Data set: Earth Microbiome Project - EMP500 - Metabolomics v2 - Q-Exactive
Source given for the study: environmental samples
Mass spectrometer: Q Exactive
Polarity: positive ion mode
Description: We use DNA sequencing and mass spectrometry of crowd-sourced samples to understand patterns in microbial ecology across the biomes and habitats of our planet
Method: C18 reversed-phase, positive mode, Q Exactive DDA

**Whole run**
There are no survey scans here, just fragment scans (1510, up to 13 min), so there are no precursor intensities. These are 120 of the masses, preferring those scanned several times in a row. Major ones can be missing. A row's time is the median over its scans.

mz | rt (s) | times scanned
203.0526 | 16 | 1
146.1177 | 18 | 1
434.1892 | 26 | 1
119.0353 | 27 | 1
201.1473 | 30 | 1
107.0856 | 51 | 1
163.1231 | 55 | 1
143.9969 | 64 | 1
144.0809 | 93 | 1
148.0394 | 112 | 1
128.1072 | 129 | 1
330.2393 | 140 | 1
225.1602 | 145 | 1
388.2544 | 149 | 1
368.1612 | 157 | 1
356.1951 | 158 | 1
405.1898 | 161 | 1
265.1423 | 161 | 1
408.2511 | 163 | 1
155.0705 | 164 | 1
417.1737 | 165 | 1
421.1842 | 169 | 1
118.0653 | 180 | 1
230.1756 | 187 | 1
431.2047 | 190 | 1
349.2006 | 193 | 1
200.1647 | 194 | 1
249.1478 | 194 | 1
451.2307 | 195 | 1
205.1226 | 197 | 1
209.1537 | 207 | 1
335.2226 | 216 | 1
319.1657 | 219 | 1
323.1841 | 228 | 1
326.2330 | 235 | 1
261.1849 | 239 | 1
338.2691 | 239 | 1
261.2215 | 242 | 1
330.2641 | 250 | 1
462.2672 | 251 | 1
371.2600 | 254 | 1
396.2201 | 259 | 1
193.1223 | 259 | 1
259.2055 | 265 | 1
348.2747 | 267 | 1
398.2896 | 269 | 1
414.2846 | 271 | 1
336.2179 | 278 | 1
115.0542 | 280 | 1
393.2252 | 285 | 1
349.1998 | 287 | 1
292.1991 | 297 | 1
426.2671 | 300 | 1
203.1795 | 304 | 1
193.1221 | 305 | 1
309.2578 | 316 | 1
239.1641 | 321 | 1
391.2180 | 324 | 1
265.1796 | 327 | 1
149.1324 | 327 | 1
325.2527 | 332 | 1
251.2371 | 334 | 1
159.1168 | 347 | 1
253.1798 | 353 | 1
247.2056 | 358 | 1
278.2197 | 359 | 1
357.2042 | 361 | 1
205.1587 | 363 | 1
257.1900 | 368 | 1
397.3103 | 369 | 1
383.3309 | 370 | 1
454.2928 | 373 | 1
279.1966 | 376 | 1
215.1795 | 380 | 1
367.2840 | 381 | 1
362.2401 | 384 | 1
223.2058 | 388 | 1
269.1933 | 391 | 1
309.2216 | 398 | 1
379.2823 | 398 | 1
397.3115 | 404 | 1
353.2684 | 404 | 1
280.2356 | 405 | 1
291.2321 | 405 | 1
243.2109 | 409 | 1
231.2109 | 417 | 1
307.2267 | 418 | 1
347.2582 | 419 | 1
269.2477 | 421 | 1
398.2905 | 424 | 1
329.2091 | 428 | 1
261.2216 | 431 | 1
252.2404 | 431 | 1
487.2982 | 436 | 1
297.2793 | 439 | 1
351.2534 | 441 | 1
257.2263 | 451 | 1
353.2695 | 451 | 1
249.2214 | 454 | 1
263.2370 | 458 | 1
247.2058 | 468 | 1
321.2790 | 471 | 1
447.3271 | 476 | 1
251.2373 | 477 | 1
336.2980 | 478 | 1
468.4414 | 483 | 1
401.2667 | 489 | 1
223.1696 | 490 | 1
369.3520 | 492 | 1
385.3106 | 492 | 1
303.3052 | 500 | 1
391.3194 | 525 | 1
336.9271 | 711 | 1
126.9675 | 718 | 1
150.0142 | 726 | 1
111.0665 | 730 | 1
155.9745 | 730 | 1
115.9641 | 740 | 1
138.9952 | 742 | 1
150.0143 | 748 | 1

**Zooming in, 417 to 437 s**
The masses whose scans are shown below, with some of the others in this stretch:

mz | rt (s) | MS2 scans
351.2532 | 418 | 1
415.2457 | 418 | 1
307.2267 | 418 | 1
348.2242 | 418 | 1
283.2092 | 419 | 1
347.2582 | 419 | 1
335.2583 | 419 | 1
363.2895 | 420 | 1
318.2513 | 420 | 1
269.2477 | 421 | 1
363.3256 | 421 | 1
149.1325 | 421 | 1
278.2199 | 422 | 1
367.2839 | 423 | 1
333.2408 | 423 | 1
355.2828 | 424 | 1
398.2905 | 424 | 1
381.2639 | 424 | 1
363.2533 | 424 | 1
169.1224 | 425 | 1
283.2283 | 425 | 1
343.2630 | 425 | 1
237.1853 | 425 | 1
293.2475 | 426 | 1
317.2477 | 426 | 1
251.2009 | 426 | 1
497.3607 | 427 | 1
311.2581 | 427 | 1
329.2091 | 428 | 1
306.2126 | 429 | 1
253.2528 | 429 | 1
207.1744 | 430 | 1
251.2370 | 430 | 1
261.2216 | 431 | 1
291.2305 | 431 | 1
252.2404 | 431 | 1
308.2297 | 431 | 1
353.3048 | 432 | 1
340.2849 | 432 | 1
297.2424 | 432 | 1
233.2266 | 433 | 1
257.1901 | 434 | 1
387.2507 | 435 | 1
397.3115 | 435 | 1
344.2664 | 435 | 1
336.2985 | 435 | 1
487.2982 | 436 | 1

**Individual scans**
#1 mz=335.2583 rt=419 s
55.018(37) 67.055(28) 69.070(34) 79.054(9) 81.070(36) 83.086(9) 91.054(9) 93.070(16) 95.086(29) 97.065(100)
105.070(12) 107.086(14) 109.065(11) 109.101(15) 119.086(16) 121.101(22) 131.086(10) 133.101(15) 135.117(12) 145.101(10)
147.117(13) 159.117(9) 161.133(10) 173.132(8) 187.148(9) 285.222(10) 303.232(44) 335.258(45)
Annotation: Composition C21H35O3+; not identified further.
Peaks:
- 335.258 C21H35O3+ (precursor)
- 303.232 C20H31O2+ loss of CH4O
- 285.222 C20H29O+
- 187.148 C14H19+
- 173.132 C13H17+
- 161.133 C12H17+
- 119.086 C9H11+
- 109.101 C8H13+
- 109.065 C7H9O+
- 107.086 C8H11+
- 105.070 C8H9+
- 97.065 C6H9O+
- 95.086 C7H11+
- 93.070 C7H9+
- 91.054 C7H7+
- 83.086 C6H11+
- 81.070 C6H9+
- 79.054 C6H7+
- 69.070 C5H9+
- 67.055 C5H7+
- 55.018 C3H3O+

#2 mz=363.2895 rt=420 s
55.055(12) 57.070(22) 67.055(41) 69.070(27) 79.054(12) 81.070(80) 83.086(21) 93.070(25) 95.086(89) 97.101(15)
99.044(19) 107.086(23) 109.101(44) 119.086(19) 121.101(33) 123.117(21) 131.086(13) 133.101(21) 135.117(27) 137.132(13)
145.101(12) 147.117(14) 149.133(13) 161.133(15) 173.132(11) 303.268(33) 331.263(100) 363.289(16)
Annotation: Composition C23H39O3+; not identified further.
Peaks:
- 363.289 C23H39O3+ (precursor)
- 331.263 C22H35O2+ loss of CH4O
- 303.268 C21H35O+ loss of C2H4O2
- 173.132 C13H17+
- 161.133 C12H17+
- 149.133 C11H17+
- 137.132 C10H17+
- 123.117 C9H15+
- 119.086 C9H11+
- 109.101 C8H13+
- 107.086 C8H11+
- 99.044 C5H7O2+
- 97.101 C7H13+
- 95.086 C7H11+
- 93.070 C7H9+
- 83.086 C6H11+
- 81.070 C6H9+
- 79.054 C6H7+
- 69.070 C5H9+
- 67.055 C5H7+
- 57.070 C4H9+
- 55.055 C4H7+

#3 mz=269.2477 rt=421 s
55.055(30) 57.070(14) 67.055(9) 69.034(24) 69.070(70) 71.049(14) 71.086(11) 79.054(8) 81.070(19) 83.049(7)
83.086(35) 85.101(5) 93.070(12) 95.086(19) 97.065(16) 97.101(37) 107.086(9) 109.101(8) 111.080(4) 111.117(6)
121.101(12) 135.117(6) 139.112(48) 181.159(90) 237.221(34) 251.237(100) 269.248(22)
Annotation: Composition C17H33O2+; not identified further.
Peaks:
- 269.248 C17H33O2+ (precursor)
- 251.237 C17H31O+ loss of H2O
- 237.221 C16H29O+ loss of CH4O
- 181.159 C12H21O+ loss of C5H12O
- 139.112 C9H15O+
- 111.117 C8H15+
- 111.080 C7H11O+
- 109.101 C8H13+
- 107.086 C8H11+
- 97.101 C7H13+
- 97.065 C6H9O+
- 95.086 C7H11+
- 93.070 C7H9+
- 85.101 C6H13+
- 83.086 C6H11+
- 83.049 C5H7O+
- 81.070 C6H9+
- 79.054 C6H7+
- 71.086 C5H11+
- 71.049 C4H7O+
- 69.070 C5H9+
- 69.034 C4H5O+
- 67.055 C5H7+
- 57.070 C4H9+
- 55.055 C4H7+

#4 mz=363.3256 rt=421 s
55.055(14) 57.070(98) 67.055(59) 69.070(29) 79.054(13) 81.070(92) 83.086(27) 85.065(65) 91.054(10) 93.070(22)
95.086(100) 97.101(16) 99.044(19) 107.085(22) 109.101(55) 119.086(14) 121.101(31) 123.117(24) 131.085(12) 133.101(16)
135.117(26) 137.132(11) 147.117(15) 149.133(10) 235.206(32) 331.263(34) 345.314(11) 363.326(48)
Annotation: Composition C24H43O2+; not identified further. Likely class: Fatty Acyls.
Peaks:
- 363.326 C24H43O2+ (precursor)
- 345.314 C24H41O+ loss of H2O
- 235.206 C16H27O+
- 149.133 C11H17+
- 137.132 C10H17+
- 123.117 C9H15+
- 119.086 C9H11+
- 109.101 C8H13+
- 107.085 C8H11+
- 99.044 C5H7O2+
- 97.101 C7H13+
- 95.086 C7H11+
- 93.070 C7H9+
- 91.054 C7H7+
- 85.065 C5H9O+
- 83.086 C6H11+
- 81.070 C6H9+
- 79.054 C6H7+
- 69.070 C5H9+
- 67.055 C5H7+
- 57.070 C4H9+
- 55.055 C4H7+

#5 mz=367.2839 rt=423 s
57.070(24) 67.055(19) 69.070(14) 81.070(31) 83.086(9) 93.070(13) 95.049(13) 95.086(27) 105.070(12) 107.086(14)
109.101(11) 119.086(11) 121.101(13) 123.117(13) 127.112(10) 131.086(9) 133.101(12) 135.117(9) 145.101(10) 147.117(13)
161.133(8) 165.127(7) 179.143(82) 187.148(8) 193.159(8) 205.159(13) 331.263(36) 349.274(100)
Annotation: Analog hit: FA 18:2;O3 | [M+H-H2O]+ | delta +56.0626 | +C4H8. Ion formula C22H39O4+. Treat the relationship as a lead only.
Peaks:
- 349.274 C22H37O3+ loss of H2O
- 331.263 C22H35O2+ loss of 2 H2O
- 205.159 C14H21O+
- 193.159 C13H21O+
- 187.148 C14H19+
- 179.143 C12H19O+
- 165.127 C11H17O+
- 161.133 C12H17+
- 123.117 C9H15+
- 119.086 C9H11+
- 109.101 C8H13+
- 107.086 C8H11+
- 105.070 C8H9+
- 95.086 C7H11+
- 95.049 C6H7O+
- 93.070 C7H9+
- 83.086 C6H11+
- 81.070 C6H9+
- 69.070 C5H9+
- 67.055 C5H7+

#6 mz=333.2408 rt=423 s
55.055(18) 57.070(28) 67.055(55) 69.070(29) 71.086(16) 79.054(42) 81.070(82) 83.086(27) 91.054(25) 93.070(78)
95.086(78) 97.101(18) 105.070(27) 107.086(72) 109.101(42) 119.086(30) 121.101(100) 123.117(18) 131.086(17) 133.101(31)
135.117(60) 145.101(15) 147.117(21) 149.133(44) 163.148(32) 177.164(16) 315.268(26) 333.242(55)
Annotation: Composition C21H33O3+; not identified further.
Peaks:
- 333.242 C21H33O3+ (precursor)
- 177.164 C13H21+
- 163.148 C12H19+
- 149.133 C11H17+
- 123.117 C9H15+
- 119.086 C9H11+
- 109.101 C8H13+
- 107.086 C8H11+
- 105.070 C8H9+
- 97.101 C7H13+
- 95.086 C7H11+
- 93.070 C7H9+
- 91.054 C7H7+
- 83.086 C6H11+
- 81.070 C6H9+
- 79.054 C6H7+
- 71.086 C5H11+
- 69.070 C5H9+
- 67.055 C5H7+
- 57.070 C4H9+
- 55.055 C4H7+

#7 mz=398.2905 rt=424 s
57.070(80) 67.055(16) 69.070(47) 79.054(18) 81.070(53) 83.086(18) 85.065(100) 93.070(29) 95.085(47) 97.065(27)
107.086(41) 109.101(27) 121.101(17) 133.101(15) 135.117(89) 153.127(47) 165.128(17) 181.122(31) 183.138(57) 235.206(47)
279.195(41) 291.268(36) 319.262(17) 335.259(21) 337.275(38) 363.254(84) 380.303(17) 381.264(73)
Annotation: Composition C22H40NO5+; not identified further.
Peaks:
- 381.264 C22H37O5+ loss of NH3
- 363.254 C22H35O4+ loss of H2O + NH3
- 337.275 C21H37O3+ loss of CH3NO2
- 335.259 C21H35O3+ loss of CH5NO2
- 319.262 C21H35O2+ loss of CH5NO3
- 291.268 C20H35O+
- 279.195 C17H27O3+
- 235.206 C16H27O+
- 183.138 C11H19O2+
- 181.122 C11H17O2+
- 165.128 C11H17O+
- 153.127 C10H17O+
- 109.101 C8H13+
- 107.086 C8H11+
- 97.065 C6H9O+
- 95.085 C7H11+
- 93.070 C7H9+
- 85.065 C5H9O+
- 83.086 C6H11+
- 81.070 C6H9+
- 79.054 C6H7+
- 69.070 C5H9+
- 67.055 C5H7+
- 57.070 C4H9+

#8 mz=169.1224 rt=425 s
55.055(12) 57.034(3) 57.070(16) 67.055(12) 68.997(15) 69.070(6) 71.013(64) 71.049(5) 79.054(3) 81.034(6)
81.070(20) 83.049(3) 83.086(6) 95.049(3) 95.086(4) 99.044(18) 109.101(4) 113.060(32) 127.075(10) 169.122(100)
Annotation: Composition C10H17O2+; not identified further.
Peaks:
- 169.122 C10H17O2+ (precursor)
- 127.075 C7H11O2+ loss of C3H6
- 113.060 C6H9O2+ loss of C4H8
- 109.101 C8H13+ loss of C2H4O2
- 99.044 C5H7O2+ loss of C5H10
- 95.086 C7H11+ loss of C3H6O2
- 95.049 C6H7O+ loss of C4H10O
- 83.086 C6H11+ loss of C4H6O2
- 83.049 C5H7O+ loss of C5H10O
- 81.070 C6H9+ loss of C4H8O2
- 81.034 C5H5O+ loss of C5H12O
- 79.054 C6H7+ loss of C4H10O2
- 71.049 C4H7O+ loss of C6H10O
- 71.013 C3H3O2+ loss of C7H14
- 69.070 C5H9+
- 68.997 C3HO2+
- 67.055 C5H7+
- 57.070 C4H9+
- 57.034 C3H5O+
- 55.055 C4H7+

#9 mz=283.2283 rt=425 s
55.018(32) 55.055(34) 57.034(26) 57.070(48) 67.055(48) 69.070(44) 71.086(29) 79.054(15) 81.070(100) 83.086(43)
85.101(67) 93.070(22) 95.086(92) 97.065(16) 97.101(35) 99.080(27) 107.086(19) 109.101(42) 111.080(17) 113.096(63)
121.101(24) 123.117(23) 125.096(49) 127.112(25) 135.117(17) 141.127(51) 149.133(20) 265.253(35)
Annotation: A weak lead: FA 16:2;O methyl ester, C17H30O3, [M+H]+.
Peaks:
- 149.133 C11H17+
- 141.127 C9H17O+
- 127.112 C8H15O+
- 125.096 C8H13O+
- 123.117 C9H15+
- 113.096 C7H13O+
- 111.080 C7H11O+
- 109.101 C8H13+
- 107.086 C8H11+
- 99.080 C6H11O+
- 97.101 C7H13+
- 97.065 C6H9O+
- 95.086 C7H11+
- 93.070 C7H9+
- 85.101 C6H13+
- 83.086 C6H11+
- 81.070 C6H9+
- 79.054 C6H7+
- 71.086 C5H11+
- 69.070 C5H9+
- 67.055 C5H7+
- 57.070 C4H9+
- 57.034 C3H5O+
- 55.055 C4H7+
- 55.018 C3H3O+

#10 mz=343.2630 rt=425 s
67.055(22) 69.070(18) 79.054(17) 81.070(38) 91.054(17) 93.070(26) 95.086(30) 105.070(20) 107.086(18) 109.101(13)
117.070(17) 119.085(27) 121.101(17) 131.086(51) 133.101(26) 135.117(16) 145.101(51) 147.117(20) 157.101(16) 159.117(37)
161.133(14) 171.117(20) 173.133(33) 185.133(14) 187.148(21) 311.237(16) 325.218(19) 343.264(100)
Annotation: Composition C23H35O2+; not identified further.
Peaks:
- 343.264 C23H35O2+ (precursor)
- 311.237 C22H31O+ loss of CH4O
- 187.148 C14H19+
- 185.133 C14H17+
- 173.133 C13H17+
- 171.117 C13H15+
- 161.133 C12H17+
- 157.101 C12H13+
- 119.085 C9H11+
- 117.070 C9H9+
- 109.101 C8H13+
- 107.086 C8H11+
- 105.070 C8H9+
- 95.086 C7H11+
- 93.070 C7H9+
- 91.054 C7H7+
- 81.070 C6H9+
- 79.054 C6H7+
- 69.070 C5H9+
- 67.055 C5H7+

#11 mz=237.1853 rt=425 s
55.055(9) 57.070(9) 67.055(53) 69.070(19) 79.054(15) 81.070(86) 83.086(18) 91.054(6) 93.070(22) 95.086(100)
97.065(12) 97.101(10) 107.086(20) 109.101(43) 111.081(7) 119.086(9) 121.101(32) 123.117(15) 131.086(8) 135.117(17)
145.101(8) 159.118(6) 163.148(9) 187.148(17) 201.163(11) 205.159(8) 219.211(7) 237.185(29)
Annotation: Composition C15H25O2+; not identified further.
Peaks:
- 237.185 C15H25O2+ (precursor)
- 205.159 C14H21O+ loss of CH4O
- 201.163 C15H21+ loss of 2 H2O
- 187.148 C14H19+
- 163.148 C12H19+ loss of C3H6O2
- 123.117 C9H15+
- 119.086 C9H11+
- 111.081 C7H11O+
- 109.101 C8H13+
- 107.086 C8H11+
- 97.101 C7H13+
- 97.065 C6H9O+
- 95.086 C7H11+
- 93.070 C7H9+
- 91.054 C7H7+
- 83.086 C6H11+
- 81.070 C6H9+
- 79.054 C6H7+
- 69.070 C5H9+
- 67.055 C5H7+
- 57.070 C4H9+
- 55.055 C4H7+

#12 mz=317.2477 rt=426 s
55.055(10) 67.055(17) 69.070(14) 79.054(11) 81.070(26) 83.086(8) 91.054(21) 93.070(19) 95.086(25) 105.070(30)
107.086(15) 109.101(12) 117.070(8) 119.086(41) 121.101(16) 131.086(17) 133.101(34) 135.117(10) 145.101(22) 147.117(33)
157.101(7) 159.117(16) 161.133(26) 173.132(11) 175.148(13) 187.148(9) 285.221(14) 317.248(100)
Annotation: Composition C21H33O2+; not identified further.
Peaks:
- 317.248 C21H33O2+ (precursor)
- 285.221 C20H29O+ loss of CH4O
- 187.148 C14H19+
- 175.148 C13H19+
- 173.132 C13H17+
- 161.133 C12H17+
- 157.101 C12H13+
- 119.086 C9H11+
- 117.070 C9H9+
- 109.101 C8H13+
- 107.086 C8H11+
- 105.070 C8H9+
- 95.086 C7H11+
- 93.070 C7H9+
- 91.054 C7H7+
- 83.086 C6H11+
- 81.070 C6H9+
- 79.054 C6H7+
- 69.070 C5H9+
- 67.055 C5H7+
- 55.055 C4H7+

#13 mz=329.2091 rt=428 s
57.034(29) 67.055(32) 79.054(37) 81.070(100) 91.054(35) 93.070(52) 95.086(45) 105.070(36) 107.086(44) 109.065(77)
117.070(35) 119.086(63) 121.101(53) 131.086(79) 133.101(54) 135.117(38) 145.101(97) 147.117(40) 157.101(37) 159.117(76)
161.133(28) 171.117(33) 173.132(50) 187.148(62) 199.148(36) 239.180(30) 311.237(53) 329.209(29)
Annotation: Likely formula C19H30O3 ([M+Na]+, ion C19H30NaO3+).
Ranked candidates for C19H30O3 [M+Na]+:
- 11% CC12CC(O)C3C(CCC4CC(O)CCC43C)C1CCC2=O
- 11% 3beta,7alpha-dihydroxy-5alpha-androstan-17-one, CC12CCC3C(C(O)CC4CC(O)CCC43C)C1CCC2=O
- 78% none of these
Peaks:
- 329.209 C19H30NaO3+ (precursor)
- 239.180 C18H23+
- 199.148 C15H19+
- 187.148 C14H19+
- 173.132 C13H17+
- 171.117 C13H15+
- 161.133 C12H17+
- 157.101 C12H13+
- 119.086 C9H11+
- 117.070 C9H9+
- 109.065 C7H9O+
- 107.086 C8H11+
- 105.070 C8H9+
- 95.086 C7H11+
- 93.070 C7H9+
- 91.054 C7H7+
- 81.070 C6H9+
- 79.054 C6H7+
- 67.055 C5H7+
- 57.034 C3H5O+

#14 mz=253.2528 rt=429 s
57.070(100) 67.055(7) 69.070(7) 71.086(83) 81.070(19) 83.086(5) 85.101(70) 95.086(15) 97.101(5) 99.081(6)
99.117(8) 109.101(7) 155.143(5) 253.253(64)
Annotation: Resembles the [M+H-H2O]+ spectrum of stearic acid (CCCCCCCCCCCCCCCCCC(=O)O, m/z 267.2682); the precursor differs by -CH2. Ion formula C17H33O+. Treat the relationship as a lead only.
Peaks:
- 253.253 C17H33O+ (precursor)
- 109.101 C8H13+
- 99.117 C7H15+
- 99.081 C6H11O+
- 97.101 C7H13+
- 95.086 C7H11+
- 85.101 C6H13+
- 83.086 C6H11+
- 81.070 C6H9+
- 71.086 C5H11+
- 69.070 C5H9+
- 67.055 C5H7+
- 57.070 C4H9+

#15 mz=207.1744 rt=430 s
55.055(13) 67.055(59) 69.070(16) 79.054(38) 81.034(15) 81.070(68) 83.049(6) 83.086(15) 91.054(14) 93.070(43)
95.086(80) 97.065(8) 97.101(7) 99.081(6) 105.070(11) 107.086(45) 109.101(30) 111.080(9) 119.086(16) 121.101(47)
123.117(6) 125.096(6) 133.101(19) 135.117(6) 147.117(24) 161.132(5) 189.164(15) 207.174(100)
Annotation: Composition C14H23O+; not identified further.
Peaks:
- 207.174 C14H23O+ (precursor)
- 189.164 C14H21+ loss of H2O
- 161.132 C12H17+ loss of C2H6O
- 125.096 C8H13O+ loss of C6H10
- 123.117 C9H15+ loss of C5H8O
- 119.086 C9H11+ loss of C5H12O
- 111.080 C7H11O+ loss of C7H12
- 109.101 C8H13+ loss of C6H10O
- 107.086 C8H11+
- 105.070 C8H9+
- 99.081 C6H11O+
- 97.101 C7H13+
- 97.065 C6H9O+
- 95.086 C7H11+
- 93.070 C7H9+
- 91.054 C7H7+
- 83.086 C6H11+
- 83.049 C5H7O+
- 81.070 C6H9+
- 81.034 C5H5O+
- 79.054 C6H7+
- 69.070 C5H9+
- 67.055 C5H7+
- 55.055 C4H7+

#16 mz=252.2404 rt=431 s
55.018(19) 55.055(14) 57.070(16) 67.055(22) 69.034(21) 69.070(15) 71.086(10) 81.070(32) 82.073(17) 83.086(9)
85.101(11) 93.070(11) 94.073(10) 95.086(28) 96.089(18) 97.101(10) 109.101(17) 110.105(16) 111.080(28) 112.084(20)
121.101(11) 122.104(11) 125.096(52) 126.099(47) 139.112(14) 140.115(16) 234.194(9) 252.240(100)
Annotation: Composition C17H31O+; not identified further. The selected precursor is its M+1 isotope peak.

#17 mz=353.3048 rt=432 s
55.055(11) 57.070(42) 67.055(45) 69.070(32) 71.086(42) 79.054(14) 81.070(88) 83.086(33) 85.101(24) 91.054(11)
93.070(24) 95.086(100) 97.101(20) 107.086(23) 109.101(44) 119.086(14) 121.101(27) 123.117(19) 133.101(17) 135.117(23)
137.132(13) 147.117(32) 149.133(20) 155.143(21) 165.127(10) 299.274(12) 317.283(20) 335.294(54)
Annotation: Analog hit: 8-hydroxy-8-(3-octyloxiran-2-yl)octanoic acid | CCCCCCCCC1OC1C(O)CCCCCCC(=O)O | [M+H-H2O]+ | delta +56.0626 | +C4H8. That gives C22H41O3+. Likely change: C4H8 more (longer chain).
Peaks:
- 335.294 C22H39O2+ loss of H2O
- 317.283 C22H37O+ loss of 2 H2O
- 299.274 C22H35+ loss of 3 H2O
- 165.127 C11H17O+
- 155.143 C10H19O+
- 149.133 C11H17+
- 137.132 C10H17+
- 123.117 C9H15+
- 119.086 C9H11+
- 109.101 C8H13+
- 107.086 C8H11+
- 97.101 C7H13+
- 95.086 C7H11+
- 93.070 C7H9+
- 85.101 C6H13+
- 83.086 C6H11+
- 81.070 C6H9+
- 79.054 C6H7+
- 71.086 C5H11+
- 69.070 C5H9+
- 67.055 C5H7+
- 57.070 C4H9+
- 55.055 C4H7+

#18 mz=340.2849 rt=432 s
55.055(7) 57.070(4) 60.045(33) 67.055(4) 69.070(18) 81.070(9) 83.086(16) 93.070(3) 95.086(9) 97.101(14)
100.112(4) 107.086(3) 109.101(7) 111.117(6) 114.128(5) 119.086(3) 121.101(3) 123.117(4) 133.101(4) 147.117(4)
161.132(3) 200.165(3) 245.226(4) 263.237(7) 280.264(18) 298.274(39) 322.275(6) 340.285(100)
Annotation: Likely formula C20H37NO3 ([M+H]+, ion C20H38NO3+). Likely class: Fatty Acyls.
Peaks:
- 340.285 C20H38NO3+ (precursor)
- 322.275 C20H36NO2+ loss of H2O
- 298.274 C18H36NO2+ loss of C2H2O
- 280.264 C18H34NO+ loss of C2H4O2
- 263.237 C18H31O+ loss of C2H7NO2
- 245.226 C18H29+
- 200.165 C11H22NO2+
- 161.132 C12H17+
- 123.117 C9H15+
- 119.086 C9H11+
- 114.128 C7H16N+
- 111.117 C8H15+
- 109.101 C8H13+
- 107.086 C8H11+
- 100.112 C6H14N+
- 97.101 C7H13+
- 95.086 C7H11+
- 93.070 C7H9+
- 83.086 C6H11+
- 81.070 C6H9+
- 69.070 C5H9+
- 67.055 C5H7+
- 60.045 C2H6NO+
- 57.070 C4H9+
- 55.055 C4H7+

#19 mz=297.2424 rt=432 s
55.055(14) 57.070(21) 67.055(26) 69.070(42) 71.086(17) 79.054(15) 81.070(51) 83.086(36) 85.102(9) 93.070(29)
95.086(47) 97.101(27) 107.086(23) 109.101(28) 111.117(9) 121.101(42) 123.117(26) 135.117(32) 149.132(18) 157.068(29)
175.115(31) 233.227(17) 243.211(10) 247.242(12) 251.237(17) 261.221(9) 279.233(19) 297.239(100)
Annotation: C18H32O3, [M+H]+: FA 18:2;O or an isomer (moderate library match). The places of the oxygens and of any double bond are not determined. (fatty acid).
Peaks:
- 297.239 C18H33O3+ (precursor)
- 279.233 C18H31O2+ loss of H2O
- 261.221 C18H29O+ loss of 2 H2O
- 243.211 C18H27+ loss of 3 H2O
- 149.132 C11H17+
- 123.117 C9H15+
- 111.117 C8H15+
- 109.101 C8H13+
- 107.086 C8H11+
- 97.101 C7H13+
- 95.086 C7H11+
- 93.070 C7H9+
- 85.102 C6H13+
- 83.086 C6H11+
- 81.070 C6H9+
- 79.054 C6H7+
- 71.086 C5H11+
- 69.070 C5H9+
- 67.055 C5H7+
- 57.070 C4H9+
- 55.055 C4H7+

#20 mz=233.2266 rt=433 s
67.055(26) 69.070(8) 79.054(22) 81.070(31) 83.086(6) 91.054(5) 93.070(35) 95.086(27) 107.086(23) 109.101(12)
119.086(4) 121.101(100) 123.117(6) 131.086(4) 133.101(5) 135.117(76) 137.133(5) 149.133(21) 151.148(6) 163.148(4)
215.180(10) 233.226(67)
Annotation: Composition C17H29+; not identified further.
Peaks:
- 233.226 C17H29+ (precursor)
- 163.148 C12H19+ loss of C5H10
- 151.148 C11H19+ loss of C6H10
- 149.133 C11H17+ loss of C6H12
- 137.133 C10H17+ loss of C7H12
- 123.117 C9H15+
- 119.086 C9H11+
- 109.101 C8H13+
- 107.086 C8H11+
- 95.086 C7H11+
- 93.070 C7H9+
- 91.054 C7H7+
- 83.086 C6H11+
- 81.070 C6H9+
- 79.054 C6H7+
- 69.070 C5H9+
- 67.055 C5H7+

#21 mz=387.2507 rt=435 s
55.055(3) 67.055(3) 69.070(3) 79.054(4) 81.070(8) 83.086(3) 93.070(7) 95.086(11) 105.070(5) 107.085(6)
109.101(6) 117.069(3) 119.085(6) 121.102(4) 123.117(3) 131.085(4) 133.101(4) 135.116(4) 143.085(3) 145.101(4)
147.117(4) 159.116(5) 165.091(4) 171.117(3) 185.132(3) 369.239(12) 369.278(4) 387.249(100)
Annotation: Likely formula C22H36O4 ([M+Na]+, ion C22H36NaO4+).
Ranked candidates for C22H36O4 [M+Na]+:
- 18% Clinprost, CCCCCC(O)C=CC1C(O)CC2C=C(CCCCC(=O)OC)CC21
- 4% Ciprostene (calcium salt), CCCCCC(O)C=CC1C(O)CC2(C)CC(=CCCCC(=O)O)CC12
- 4% CCCCCC(O)C=CC1C(O)CC2C=C(CCCCC(=O)O)CCC21
- 74% none of these
Peaks:
- 387.249 C22H36NaO4+ (precursor)
- 369.239 C22H34NaO3+ loss of H2O
- 185.132 C14H17+
- 171.117 C13H15+
- 165.091 C10H13O2+
- 143.085 C11H11+
- 123.117 C9H15+
- 119.085 C9H11+
- 117.069 C9H9+
- 109.101 C8H13+
- 107.085 C8H11+
- 105.070 C8H9+
- 95.086 C7H11+
- 93.070 C7H9+
- 83.086 C6H11+
- 81.070 C6H9+
- 79.054 C6H7+
- 69.070 C5H9+
- 67.055 C5H7+
- 55.055 C4H7+

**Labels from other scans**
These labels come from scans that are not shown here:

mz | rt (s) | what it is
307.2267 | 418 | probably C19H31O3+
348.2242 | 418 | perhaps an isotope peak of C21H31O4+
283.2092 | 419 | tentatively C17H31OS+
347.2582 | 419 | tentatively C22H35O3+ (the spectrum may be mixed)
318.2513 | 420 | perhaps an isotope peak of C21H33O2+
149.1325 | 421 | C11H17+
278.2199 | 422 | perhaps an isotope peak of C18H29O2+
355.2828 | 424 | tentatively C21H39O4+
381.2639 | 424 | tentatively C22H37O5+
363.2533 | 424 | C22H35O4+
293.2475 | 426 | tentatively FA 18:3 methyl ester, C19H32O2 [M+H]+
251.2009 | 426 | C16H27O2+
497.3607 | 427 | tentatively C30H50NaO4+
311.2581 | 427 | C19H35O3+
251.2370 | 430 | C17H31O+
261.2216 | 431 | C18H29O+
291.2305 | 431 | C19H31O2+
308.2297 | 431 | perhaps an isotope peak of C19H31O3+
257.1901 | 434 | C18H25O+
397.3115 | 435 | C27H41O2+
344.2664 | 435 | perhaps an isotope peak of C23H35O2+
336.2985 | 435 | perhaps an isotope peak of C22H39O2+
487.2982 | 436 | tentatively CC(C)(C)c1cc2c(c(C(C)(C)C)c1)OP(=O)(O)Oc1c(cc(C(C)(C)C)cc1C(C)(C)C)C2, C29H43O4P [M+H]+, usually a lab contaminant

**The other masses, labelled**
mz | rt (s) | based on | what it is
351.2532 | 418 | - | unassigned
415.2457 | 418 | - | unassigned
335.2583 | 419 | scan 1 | C21H35O3+
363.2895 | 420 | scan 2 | C23H39O3+
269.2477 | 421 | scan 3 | C17H33O2+
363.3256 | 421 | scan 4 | C24H43O2+
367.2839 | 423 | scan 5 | C22H39O4+
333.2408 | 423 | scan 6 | C21H33O3+
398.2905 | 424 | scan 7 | C22H40NO5+
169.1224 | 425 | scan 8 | C10H17O2+
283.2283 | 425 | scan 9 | tentatively FA 16:2;O methyl ester, C17H30O3 [M+H]+
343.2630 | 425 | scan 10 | C23H35O2+
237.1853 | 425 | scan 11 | C15H25O2+
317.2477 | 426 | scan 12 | C21H33O2+
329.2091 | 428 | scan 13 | probably C19H30O3 [M+Na]+
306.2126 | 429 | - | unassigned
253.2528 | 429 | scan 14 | C17H33O+
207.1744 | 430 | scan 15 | C14H23O+
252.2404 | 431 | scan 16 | perhaps an isotope peak of C17H31O+
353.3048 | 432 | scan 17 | C22H41O3+
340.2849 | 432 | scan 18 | probably C20H37NO3 [M+H]+
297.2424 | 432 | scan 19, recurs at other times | tentatively FA 18:2;O or an isomer, C18H32O3 [M+H]+ (perhaps background, or a peak's tail)
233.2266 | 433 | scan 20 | C17H29+
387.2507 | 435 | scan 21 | probably C22H36O4 [M+Na]+